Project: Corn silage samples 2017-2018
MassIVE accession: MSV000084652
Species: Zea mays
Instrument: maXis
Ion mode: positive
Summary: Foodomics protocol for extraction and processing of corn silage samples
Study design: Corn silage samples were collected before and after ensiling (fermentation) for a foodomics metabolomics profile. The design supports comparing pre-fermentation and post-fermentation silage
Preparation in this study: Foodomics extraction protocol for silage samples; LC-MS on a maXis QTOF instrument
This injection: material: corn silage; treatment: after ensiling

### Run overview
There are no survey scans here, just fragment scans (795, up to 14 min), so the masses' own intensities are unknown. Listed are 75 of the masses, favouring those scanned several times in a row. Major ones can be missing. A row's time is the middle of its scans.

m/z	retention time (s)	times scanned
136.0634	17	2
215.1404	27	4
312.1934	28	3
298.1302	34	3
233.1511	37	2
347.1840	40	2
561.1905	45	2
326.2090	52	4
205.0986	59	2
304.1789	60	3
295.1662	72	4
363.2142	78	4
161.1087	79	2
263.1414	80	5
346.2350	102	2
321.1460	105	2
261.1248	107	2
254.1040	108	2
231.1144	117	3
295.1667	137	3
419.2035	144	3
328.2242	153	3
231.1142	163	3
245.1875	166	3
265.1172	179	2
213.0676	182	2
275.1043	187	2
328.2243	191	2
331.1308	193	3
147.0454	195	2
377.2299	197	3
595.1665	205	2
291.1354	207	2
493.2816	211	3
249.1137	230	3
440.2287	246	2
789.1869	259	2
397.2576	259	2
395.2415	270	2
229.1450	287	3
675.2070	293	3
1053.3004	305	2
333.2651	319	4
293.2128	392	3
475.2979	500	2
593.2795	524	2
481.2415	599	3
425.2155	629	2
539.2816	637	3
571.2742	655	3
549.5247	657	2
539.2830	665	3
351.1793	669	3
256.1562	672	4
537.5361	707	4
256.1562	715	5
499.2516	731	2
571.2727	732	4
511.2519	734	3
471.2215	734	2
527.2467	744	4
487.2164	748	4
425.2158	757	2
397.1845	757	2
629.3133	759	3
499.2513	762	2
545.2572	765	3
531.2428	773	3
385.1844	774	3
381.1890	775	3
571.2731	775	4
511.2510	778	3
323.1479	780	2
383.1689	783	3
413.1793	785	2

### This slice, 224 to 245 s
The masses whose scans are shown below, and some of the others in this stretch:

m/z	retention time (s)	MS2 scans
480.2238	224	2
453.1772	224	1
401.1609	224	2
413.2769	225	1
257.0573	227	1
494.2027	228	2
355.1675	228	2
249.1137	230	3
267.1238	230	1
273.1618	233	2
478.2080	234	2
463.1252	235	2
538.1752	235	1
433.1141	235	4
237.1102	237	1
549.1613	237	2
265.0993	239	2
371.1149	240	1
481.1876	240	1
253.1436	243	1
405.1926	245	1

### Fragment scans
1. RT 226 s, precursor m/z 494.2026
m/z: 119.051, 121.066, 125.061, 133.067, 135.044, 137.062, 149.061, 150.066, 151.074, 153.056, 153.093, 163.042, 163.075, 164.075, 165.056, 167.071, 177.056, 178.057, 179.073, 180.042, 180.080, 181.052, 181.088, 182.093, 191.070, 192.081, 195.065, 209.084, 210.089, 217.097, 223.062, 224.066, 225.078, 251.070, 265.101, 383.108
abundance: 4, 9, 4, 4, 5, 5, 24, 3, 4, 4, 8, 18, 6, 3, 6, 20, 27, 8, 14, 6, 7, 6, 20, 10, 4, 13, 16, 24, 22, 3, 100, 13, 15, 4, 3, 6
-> Likely formula C24H28O10 ([M+NH4]+, ion C24H32NO10+). A better scan would help confirm this. (p = 0.77).
Peak formulas, by exact mass: 225.078 C11H13O5+ | 223.062 C11H11O5+ | 209.084 C11H13O4+ | 195.065 C10H11O4+ | 192.081 C14H10N+ | 191.070 C11H11O3+ | 181.088 C10H13O3+ | 181.052 C9H9O4+ | 179.073 C10H11O3+ | 177.056 C10H9O3+ | 167.071 C9H11O3+ | 165.056 C9H9O3+ | 163.042 C9H7O3+ | 153.093 C9H13O2+ | 153.056 C8H9O3+ | 149.061 C9H9O2+ | 137.062 C8H9O2+ | 135.044 C8H7O2+ | 125.061 C7H9O2+ | 121.066 C8H9O+ | 119.051 C8H7O+

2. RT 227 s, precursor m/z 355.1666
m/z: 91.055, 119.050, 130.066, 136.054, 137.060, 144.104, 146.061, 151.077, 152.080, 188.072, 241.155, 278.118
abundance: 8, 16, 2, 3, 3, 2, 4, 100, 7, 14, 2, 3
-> Likely formula C20H22N2O4 ([M+H]+, ion C20H23N2O4+). (p = 0.99). Likely class: Carboxylic acids and derivatives.
Chance of each structure for C20H22N2O4 [M+H]+: COc1cc(C(C)NC(Cc2c[nH]c3ccccc23)C(=O)O)ccc1O (in silico), p=0.14 | something else, p=0.86
Peak formulas, by exact mass: 188.072 C11H10NO2+ | 151.077 C9H11O2+ | 146.061 C9H8NO+ | 119.050 C8H7O+ | 91.055 C7H7+

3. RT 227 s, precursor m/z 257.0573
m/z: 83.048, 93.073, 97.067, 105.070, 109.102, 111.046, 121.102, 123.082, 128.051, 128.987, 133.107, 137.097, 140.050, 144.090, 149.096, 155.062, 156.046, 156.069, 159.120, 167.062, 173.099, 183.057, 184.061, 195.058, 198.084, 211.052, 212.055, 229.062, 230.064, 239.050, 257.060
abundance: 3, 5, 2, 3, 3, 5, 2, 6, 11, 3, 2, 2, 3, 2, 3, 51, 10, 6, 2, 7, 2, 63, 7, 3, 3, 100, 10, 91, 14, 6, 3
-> Likely formula C13H8N2O4 ([M+H]+, ion C13H9N2O4+). (p = 0.98).
Chance of each structure for C13H8N2O4 [M+H]+: 9H-pyrido[3,4-b]indole-1,3-dicarboxylic acid, O=C(O)c1cc2c([nH]c3ccccc32)c(C(=O)O)n1 (in silico), p=0.12 | Phenacein, O=C(O)c1cc(=O)cc2[nH]c3c(O)cccc3nc1-2, p=0.10 | something else, p=0.78
Peak formulas, by exact mass: 257.060 C13H9N2O4+ (precursor) | 229.062 C12H9N2O3+ (loss of CO) | 211.052 C12H7N2O2+ (loss of CH2O2) | 183.057 C11H7N2O+ (loss of C2H2O3) | 167.062 C11H7N2+ (loss of C2H2O4) | 156.046 C10H6NO+ | 155.062 C10H7N2+ | 128.051 C9H6N+

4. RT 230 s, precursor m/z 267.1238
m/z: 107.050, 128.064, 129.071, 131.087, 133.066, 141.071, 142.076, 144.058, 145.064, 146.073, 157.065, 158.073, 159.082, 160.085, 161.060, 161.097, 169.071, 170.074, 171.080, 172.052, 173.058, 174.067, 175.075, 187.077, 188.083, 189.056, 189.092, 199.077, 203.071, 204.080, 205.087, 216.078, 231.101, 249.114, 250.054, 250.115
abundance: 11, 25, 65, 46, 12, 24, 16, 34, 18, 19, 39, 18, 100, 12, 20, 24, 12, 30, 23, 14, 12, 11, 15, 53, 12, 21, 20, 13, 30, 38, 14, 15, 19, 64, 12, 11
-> Likely formula C14H18O5 ([M+H]+, ion C14H19O5+). (p = 0.97).
Peak formulas, by exact mass: 249.114 C14H17O4+ (loss of H2O) | 205.087 C12H13O3+ (loss of C2H6O2) | 203.071 C12H11O3+ | 199.077 C13H11O2+ | 189.092 C12H13O2+ (loss of C2H6O3) | 189.056 C11H9O3+ | 187.077 C12H11O2+ | 161.097 C11H13O+ | 161.060 C10H9O2+ | 159.082 C11H11O+ | 157.065 C11H9O+ | 141.071 C11H9+ | 133.066 C9H9O+ | 131.087 C10H11+ | 129.071 C10H9+ | 107.050 C7H7O+

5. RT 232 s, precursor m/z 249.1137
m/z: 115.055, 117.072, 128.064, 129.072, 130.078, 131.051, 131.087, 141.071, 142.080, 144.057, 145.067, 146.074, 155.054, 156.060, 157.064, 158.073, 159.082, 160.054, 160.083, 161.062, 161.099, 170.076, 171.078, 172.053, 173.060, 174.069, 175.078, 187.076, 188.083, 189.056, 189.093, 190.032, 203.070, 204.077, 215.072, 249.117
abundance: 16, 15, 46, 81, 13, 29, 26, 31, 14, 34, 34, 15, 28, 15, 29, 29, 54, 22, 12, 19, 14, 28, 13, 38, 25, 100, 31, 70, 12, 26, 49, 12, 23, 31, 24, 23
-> Elutes with scan 4, and together they fit one molecule, C14H18O5, as [M+H]+ there and [M+H-H2O]+ here. The ion is then C14H17O4+.
Peak formulas, by exact mass: 249.117 C14H17O4+ (precursor) | 215.072 C13H11O3+ | 189.093 C12H13O2+ (loss of C2H4O2) | 189.056 C11H9O3+ (loss of C3H8O) | 187.076 C12H11O2+ (loss of C2H6O2) | 175.078 C11H11O2+ (loss of C3H6O2) | 173.060 C11H9O2+ (loss of C3H8O2) | 161.099 C11H13O+ (loss of C3H4O3) | 161.062 C10H9O2+ (loss of C4H8O2) | 159.082 C11H11O+ (loss of C3H6O3) | 145.067 C10H9O+ | 141.071 C11H9+ | 131.087 C10H11+ | 131.051 C9H7O+ | 129.072 C10H9+ | 117.072 C9H9+ | 115.055 C9H7+

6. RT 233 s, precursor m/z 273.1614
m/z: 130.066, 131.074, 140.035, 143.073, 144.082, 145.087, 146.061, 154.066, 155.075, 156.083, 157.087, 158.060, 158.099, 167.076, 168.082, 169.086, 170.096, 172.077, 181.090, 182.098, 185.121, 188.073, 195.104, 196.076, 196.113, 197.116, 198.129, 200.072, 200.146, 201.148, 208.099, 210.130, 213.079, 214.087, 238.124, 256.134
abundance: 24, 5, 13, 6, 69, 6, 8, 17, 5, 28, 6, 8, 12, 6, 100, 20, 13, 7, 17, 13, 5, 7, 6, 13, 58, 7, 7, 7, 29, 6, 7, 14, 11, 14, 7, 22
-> Likely formula C16H20N2O2 ([M+H]+, ion C16H21N2O2+). (p = 0.99).
Chance of each structure for C16H20N2O2 [M+H]+: CC(C)CC1NC(C(=O)O)Cc2c1[nH]c1ccccc21, p=0.25 | CCCCC1NC(C(=O)O)Cc2c1[nH]c1ccccc21, p=0.06 | CC(C)=CCc1[nH]c2ccccc2c1CC(N)C(=O)O, p=0.04 | something else, p=0.65
Peak formulas, by exact mass: 256.134 C16H18NO2+ (loss of NH3) | 238.124 C16H16NO+ (loss of H2O + NH3) | 214.087 C13H12NO2+ (loss of C3H9N) | 210.130 C15H16N+ (loss of CH5NO2) | 200.146 C14H18N+ (loss of C2H3NO2) | 200.072 C12H10NO2+ (loss of C4H11N) | 198.129 C14H16N+ (loss of C2H5NO2) | 196.113 C14H14N+ (loss of C2H7NO2) | 196.076 C13H10NO+ | 188.073 C11H10NO2+ (loss of C5H11N) | 182.098 C13H12N+ (loss of C3H9NO2) | 172.077 C11H10NO+ | 168.082 C12H10N+ | 156.083 C11H10N+ | 154.066 C11H8N+ | 146.061 C9H8NO+ | 144.082 C10H10N+ | 130.066 C9H8N+

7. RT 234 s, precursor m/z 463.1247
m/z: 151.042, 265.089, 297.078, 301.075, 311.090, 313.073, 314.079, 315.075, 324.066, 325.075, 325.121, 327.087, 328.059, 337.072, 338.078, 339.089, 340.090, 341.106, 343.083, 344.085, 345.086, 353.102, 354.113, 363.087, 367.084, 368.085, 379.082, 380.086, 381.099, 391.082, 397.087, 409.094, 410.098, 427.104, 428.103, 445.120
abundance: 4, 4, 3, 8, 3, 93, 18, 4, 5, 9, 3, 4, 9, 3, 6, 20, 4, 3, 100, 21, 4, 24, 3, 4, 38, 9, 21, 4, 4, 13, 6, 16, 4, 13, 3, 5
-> The ion is C22H23O11+. (p = 1.00). Likely class: Flavonoids.
Peak formulas, by exact mass: 445.120 C22H21O10+ (loss of H2O) | 427.104 C22H19O9+ (loss of 2 H2O) | 409.094 C22H17O8+ (loss of 3 H2O) | 391.082 C22H15O7+ | 381.099 C21H17O7+ | 379.082 C21H15O7+ | 367.084 C20H15O7+ | 353.102 C20H17O6+ | 343.083 C18H15O7+ | 339.089 C19H15O6+ | 325.075 C18H13O6+ | 313.073 C17H13O6+ | 301.075 C16H13O6+ | 265.089 C17H13O3+

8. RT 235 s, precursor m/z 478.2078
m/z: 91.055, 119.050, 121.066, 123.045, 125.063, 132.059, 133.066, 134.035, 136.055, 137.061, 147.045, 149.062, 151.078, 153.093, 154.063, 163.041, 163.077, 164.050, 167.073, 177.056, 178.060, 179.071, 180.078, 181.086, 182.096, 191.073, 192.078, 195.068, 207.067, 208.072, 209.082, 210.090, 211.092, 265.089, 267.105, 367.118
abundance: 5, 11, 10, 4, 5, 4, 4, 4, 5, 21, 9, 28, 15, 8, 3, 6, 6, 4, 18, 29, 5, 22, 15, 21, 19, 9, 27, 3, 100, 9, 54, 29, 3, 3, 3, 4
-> Best ion formula, uncertain: C24H32NO9+. (p = 0.58).
Chance of each structure for C24H28O9 [M+NH4]+: COc1cc(C(=O)C(C)Oc2c(OC)cc(C=CCO)cc2OC)cc(OC)c1OC(C)=O (in silico), p=0.06 | COc1cc(C(OC(C)=O)C(C)Oc2c(OC)cc(C=CC=O)cc2OC)cc(OC)c1O (in silico), p=0.04 | something else, p=0.90
Peak formulas, by exact mass: 209.082 C11H13O4+ | 207.067 C11H11O4+ | 191.073 C11H11O3+ | 181.086 C10H13O3+ | 179.071 C10H11O3+ | 177.056 C10H9O3+ | 167.073 C9H11O3+ | 163.077 C10H11O2+ | 163.041 C9H7O3+ | 153.093 C9H13O2+ | 151.078 C9H11O2+ | 149.062 C9H9O2+ | 147.045 C9H7O2+ | 137.061 C8H9O2+ | 133.066 C9H9O+ | 121.066 C8H9O+ | 119.050 C8H7O+ | 91.055 C7H7+

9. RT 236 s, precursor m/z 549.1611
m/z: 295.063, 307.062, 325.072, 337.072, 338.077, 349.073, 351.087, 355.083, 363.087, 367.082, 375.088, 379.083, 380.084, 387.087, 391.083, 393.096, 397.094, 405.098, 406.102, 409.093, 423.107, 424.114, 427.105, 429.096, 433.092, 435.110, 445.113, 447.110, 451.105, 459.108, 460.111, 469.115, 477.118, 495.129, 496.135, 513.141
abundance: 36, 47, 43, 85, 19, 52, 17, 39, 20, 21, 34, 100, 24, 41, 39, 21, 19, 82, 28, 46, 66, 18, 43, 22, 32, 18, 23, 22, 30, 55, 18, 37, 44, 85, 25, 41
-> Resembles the [M+H]+ spectrum of Isoschaftoside (O=c1cc(-c2ccc(O)cc2)oc2c(C3OC(CO)C(O)C(O)C3O)c(O)c(C3OCC(O)C(O)C3O)c(O)c12, m/z 565.1552); the precursor differs by -O. Ion C26H29O13+, neutral C26H28O13. The formula is firmer than the structure.
Peak formulas, by exact mass: 513.141 C26H25O11+ (loss of 2 H2O) | 495.129 C26H23O10+ (loss of 3 H2O) | 459.108 C26H19O8+ | 451.105 C24H19O9+ | 447.110 C25H19O8+ | 435.110 C24H19O8+ | 427.105 C22H19O9+ | 405.098 C23H17O7+ | 397.094 C21H17O8+ | 387.087 C23H15O6+ | 367.082 C20H15O7+ | 355.083 C19H15O7+ | 351.087 C20H15O6+ | 337.072 C19H13O6+ | 325.072 C18H13O6+ | 307.062 C18H11O5+ | 295.063 C17H11O5+

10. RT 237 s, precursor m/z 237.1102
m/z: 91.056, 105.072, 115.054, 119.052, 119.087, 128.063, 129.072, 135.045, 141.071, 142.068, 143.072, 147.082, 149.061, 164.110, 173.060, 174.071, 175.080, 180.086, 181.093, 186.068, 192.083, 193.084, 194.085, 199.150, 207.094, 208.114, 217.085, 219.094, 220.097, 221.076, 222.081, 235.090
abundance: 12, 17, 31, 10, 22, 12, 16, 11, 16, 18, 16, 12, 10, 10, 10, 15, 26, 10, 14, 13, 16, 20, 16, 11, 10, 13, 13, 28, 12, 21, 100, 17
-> No confident formula. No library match.

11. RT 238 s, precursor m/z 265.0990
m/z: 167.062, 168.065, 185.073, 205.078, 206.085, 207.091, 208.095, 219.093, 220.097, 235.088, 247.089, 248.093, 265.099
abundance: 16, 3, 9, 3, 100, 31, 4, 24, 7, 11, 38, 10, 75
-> Likely Perlolyrine, OCc1ccc(-c2nccc3c2[nH]c2ccccc23)o1 (C16H12N2O2, [M+H]+). (p = 0.74).
Chance of each structure for C16H12N2O2 [M+H]+: Perlolyrine, OCc1ccc(-c2nccc3c2[nH]c2ccccc23)o1, p=0.74 | something else, p=0.26
Peak formulas, by exact mass: 265.099 C16H13N2O2+ (precursor) | 247.089 C16H11N2O+ (loss of H2O) | 235.088 C15H11N2O+ (loss of CH2O) | 219.093 C15H11N2+ (loss of CH2O2) | 185.073 C11H9N2O+ (loss of C5H4O) | 167.062 C11H7N2+ (*c1nccc2c1[nH]c1ccccc12)

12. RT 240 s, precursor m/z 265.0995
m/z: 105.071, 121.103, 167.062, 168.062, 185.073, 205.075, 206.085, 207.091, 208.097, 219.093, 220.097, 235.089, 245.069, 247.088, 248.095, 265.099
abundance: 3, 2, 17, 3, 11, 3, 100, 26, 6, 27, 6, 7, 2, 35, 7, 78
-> Likely Perlolyrine, OCc1ccc(-c2nccc3c2[nH]c2ccccc23)o1 (C16H12N2O2, [M+H]+). (p = 0.73).
Chance of each structure for C16H12N2O2 [M+H]+: Perlolyrine, OCc1ccc(-c2nccc3c2[nH]c2ccccc23)o1, p=0.73 | something else, p=0.27
Peak formulas, by exact mass: 265.099 C16H13N2O2+ (precursor) | 247.088 C16H11N2O+ (loss of H2O) | 235.089 C15H11N2O+ (loss of CH2O) | 219.093 C15H11N2+ (loss of CH2O2) | 185.073 C11H9N2O+ (loss of C5H4O) | 167.062 C11H7N2+ (*c1nccc2c1[nH]c1ccccc12)

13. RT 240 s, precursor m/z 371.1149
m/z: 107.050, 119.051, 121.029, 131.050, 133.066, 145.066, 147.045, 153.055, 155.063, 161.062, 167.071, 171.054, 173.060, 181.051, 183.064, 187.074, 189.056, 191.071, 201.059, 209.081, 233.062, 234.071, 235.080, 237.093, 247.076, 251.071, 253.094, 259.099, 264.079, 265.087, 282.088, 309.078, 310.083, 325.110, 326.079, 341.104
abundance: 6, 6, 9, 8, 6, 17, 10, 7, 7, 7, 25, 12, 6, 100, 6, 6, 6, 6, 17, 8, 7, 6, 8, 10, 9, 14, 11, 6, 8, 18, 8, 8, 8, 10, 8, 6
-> The ion is C20H19O7+. (p = 0.99).
Peak formulas, by exact mass: 341.104 C19H17O6+ (loss of CH2O) | 325.110 C19H17O5+ (loss of CH2O2) | 309.078 C18H13O5+ (loss of C2H6O2) | 265.087 C17H13O3+ | 259.099 C15H15O4+ | 251.071 C16H11O3+ | 247.076 C17H11O2+ | 237.093 C16H13O2+ | 233.062 C16H9O2+ | 209.081 C11H13O4+ | 191.071 C11H11O3+ | 189.056 C11H9O3+ | 181.051 C9H9O4+ | 173.060 C11H9O2+ | 167.071 C9H11O3+ | 161.062 C10H9O2+ | 153.055 C8H9O3+ | 147.045 C9H7O2+ | 145.066 C10H9O+ | 133.066 C9H9O+ | 131.050 C9H7O+ | 121.029 C7H5O2+ | 119.051 C8H7O+ | 107.050 C7H7O+

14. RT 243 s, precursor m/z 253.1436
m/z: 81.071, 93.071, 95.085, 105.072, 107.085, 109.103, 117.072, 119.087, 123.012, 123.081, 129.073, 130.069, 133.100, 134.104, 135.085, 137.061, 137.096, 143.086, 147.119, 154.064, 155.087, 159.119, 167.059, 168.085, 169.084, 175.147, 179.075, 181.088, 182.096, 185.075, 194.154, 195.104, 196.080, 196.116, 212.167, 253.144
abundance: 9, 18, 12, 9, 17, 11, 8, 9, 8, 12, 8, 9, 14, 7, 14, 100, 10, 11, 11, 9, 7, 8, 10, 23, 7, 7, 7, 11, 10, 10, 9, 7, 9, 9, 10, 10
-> Best ion formula, uncertain: C12H22NaO4+. The call may need more than this one scan. (p = 0.76).
Peak formulas, by exact mass: 253.144 C12H22NaO4+ (precursor) | 169.084 C7H14NaO3+ (loss of C5H8O) | 159.119 C12H15+ | 147.119 C11H15+ | 143.086 C11H11+ | 137.061 C8H9O2+ | 123.081 C8H11O+ | 119.087 C9H11+ | 117.072 C9H9+ | 109.103 C8H13+ | 95.085 C7H11+ | 93.071 C7H9+ | 81.071 C6H9+

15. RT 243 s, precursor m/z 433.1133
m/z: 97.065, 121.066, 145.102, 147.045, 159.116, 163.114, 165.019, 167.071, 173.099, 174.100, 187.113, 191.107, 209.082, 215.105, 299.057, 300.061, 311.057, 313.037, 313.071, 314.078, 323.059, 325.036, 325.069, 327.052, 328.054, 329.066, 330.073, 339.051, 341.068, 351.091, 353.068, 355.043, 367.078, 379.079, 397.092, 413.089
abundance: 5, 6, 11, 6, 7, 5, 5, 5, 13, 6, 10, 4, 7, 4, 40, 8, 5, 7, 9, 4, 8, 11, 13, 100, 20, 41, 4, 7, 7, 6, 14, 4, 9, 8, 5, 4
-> The ion is C21H21O10+. (p = 0.96).
Peak formulas, by exact mass: 353.068 C19H13O7+ | 351.091 C20H15O6+ | 341.068 C18H13O7+ (loss of C3H8O3) | 339.051 C18H11O7+ | 329.066 C17H13O7+ | 327.052 C17H11O7+ | 323.059 C18H11O6+ | 313.037 C16H9O7+ | 311.057 C17H11O6+ | 299.057 C16H11O6+ | 209.082 C11H13O4+ | 187.113 C13H15O+ | 173.099 C12H13O+ | 167.071 C9H11O3+ | 165.019 C8H5O4+ | 163.114 C11H15O+ | 147.045 C9H7O2+ | 145.102 C11H13+ | 121.066 C8H9O+ | 97.065 C6H9O+

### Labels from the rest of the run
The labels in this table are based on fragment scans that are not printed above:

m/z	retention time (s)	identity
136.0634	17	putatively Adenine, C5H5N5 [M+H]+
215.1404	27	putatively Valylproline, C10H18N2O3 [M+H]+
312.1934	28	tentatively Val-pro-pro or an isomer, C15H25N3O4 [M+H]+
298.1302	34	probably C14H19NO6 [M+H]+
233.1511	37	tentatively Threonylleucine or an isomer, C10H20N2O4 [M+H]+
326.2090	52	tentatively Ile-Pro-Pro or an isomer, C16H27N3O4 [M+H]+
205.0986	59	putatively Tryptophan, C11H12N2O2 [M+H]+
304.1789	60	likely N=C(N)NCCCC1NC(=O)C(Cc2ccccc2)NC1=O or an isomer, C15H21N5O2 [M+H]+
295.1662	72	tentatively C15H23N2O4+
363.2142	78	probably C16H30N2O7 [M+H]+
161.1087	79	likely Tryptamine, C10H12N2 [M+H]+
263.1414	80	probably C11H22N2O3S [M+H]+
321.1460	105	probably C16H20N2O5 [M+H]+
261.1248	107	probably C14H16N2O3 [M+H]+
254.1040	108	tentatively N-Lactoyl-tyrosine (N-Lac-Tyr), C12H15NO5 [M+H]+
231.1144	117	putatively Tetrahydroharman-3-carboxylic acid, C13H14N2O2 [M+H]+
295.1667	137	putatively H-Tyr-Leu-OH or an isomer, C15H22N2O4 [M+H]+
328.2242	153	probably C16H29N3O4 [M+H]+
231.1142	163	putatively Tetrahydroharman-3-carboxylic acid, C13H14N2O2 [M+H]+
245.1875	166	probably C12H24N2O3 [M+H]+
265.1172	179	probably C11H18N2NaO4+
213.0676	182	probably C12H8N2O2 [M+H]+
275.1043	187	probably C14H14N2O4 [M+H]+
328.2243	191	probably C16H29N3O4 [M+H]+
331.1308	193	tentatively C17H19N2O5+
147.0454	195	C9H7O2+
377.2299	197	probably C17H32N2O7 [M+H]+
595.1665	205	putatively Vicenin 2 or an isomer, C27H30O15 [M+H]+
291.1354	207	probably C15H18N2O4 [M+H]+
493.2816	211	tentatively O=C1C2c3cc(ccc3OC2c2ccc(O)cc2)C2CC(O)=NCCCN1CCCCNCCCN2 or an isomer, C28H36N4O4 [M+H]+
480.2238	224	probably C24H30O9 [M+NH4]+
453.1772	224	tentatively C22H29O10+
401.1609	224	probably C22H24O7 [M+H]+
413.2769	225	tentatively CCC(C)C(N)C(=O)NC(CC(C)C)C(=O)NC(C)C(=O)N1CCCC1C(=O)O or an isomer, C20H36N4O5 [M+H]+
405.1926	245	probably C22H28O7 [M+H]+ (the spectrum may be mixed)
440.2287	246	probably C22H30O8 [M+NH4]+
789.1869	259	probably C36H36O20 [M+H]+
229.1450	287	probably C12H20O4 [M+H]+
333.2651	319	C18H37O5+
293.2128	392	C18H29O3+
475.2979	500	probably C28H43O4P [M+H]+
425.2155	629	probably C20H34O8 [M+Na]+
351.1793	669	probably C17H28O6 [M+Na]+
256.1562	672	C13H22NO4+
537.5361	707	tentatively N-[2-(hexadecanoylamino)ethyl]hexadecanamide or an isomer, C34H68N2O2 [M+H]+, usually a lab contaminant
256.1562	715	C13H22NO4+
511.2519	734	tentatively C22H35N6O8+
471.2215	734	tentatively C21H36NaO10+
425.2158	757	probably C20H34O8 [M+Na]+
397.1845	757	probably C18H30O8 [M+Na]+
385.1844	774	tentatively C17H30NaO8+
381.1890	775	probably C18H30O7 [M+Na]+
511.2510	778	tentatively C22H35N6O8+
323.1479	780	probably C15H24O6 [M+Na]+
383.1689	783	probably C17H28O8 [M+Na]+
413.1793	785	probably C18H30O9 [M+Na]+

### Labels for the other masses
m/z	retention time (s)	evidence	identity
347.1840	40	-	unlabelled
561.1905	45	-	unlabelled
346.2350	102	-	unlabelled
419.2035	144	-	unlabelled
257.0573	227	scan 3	probably C13H8N2O4 [M+H]+
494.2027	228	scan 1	probably C24H28O10 [M+NH4]+
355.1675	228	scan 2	probably C20H22N2O4 [M+H]+
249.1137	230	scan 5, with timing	probably [M+H-H2O]+ of the molecule that gives 267.1238 (C14H18O5)
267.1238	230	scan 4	probably C14H18O5 [M+H]+
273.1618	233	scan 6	probably C16H20N2O2 [M+H]+
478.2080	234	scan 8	tentatively C24H32NO9+
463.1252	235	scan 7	C22H23O11+
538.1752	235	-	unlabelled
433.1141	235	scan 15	C21H21O10+
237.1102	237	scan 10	unlabelled
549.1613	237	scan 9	probably C26H28O13 [M+H]+
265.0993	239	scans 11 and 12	likely Perlolyrine, C16H12N2O2 [M+H]+
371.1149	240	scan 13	C20H19O7+
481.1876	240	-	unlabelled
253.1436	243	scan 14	tentatively C12H22NaO4+
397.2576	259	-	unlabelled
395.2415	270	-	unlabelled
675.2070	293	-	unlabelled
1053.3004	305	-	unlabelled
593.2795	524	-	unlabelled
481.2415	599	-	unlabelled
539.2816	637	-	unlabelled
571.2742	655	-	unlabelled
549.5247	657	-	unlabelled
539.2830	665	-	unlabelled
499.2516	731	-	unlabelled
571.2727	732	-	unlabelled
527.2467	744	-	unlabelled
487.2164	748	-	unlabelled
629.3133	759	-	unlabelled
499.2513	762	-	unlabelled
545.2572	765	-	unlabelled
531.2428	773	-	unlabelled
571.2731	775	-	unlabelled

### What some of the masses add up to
- At 230 s, 2 masses probably come from one molecule, C14H18O5: 267.1238 [M+H]+ and 249.1137 [M+H-H2O]+.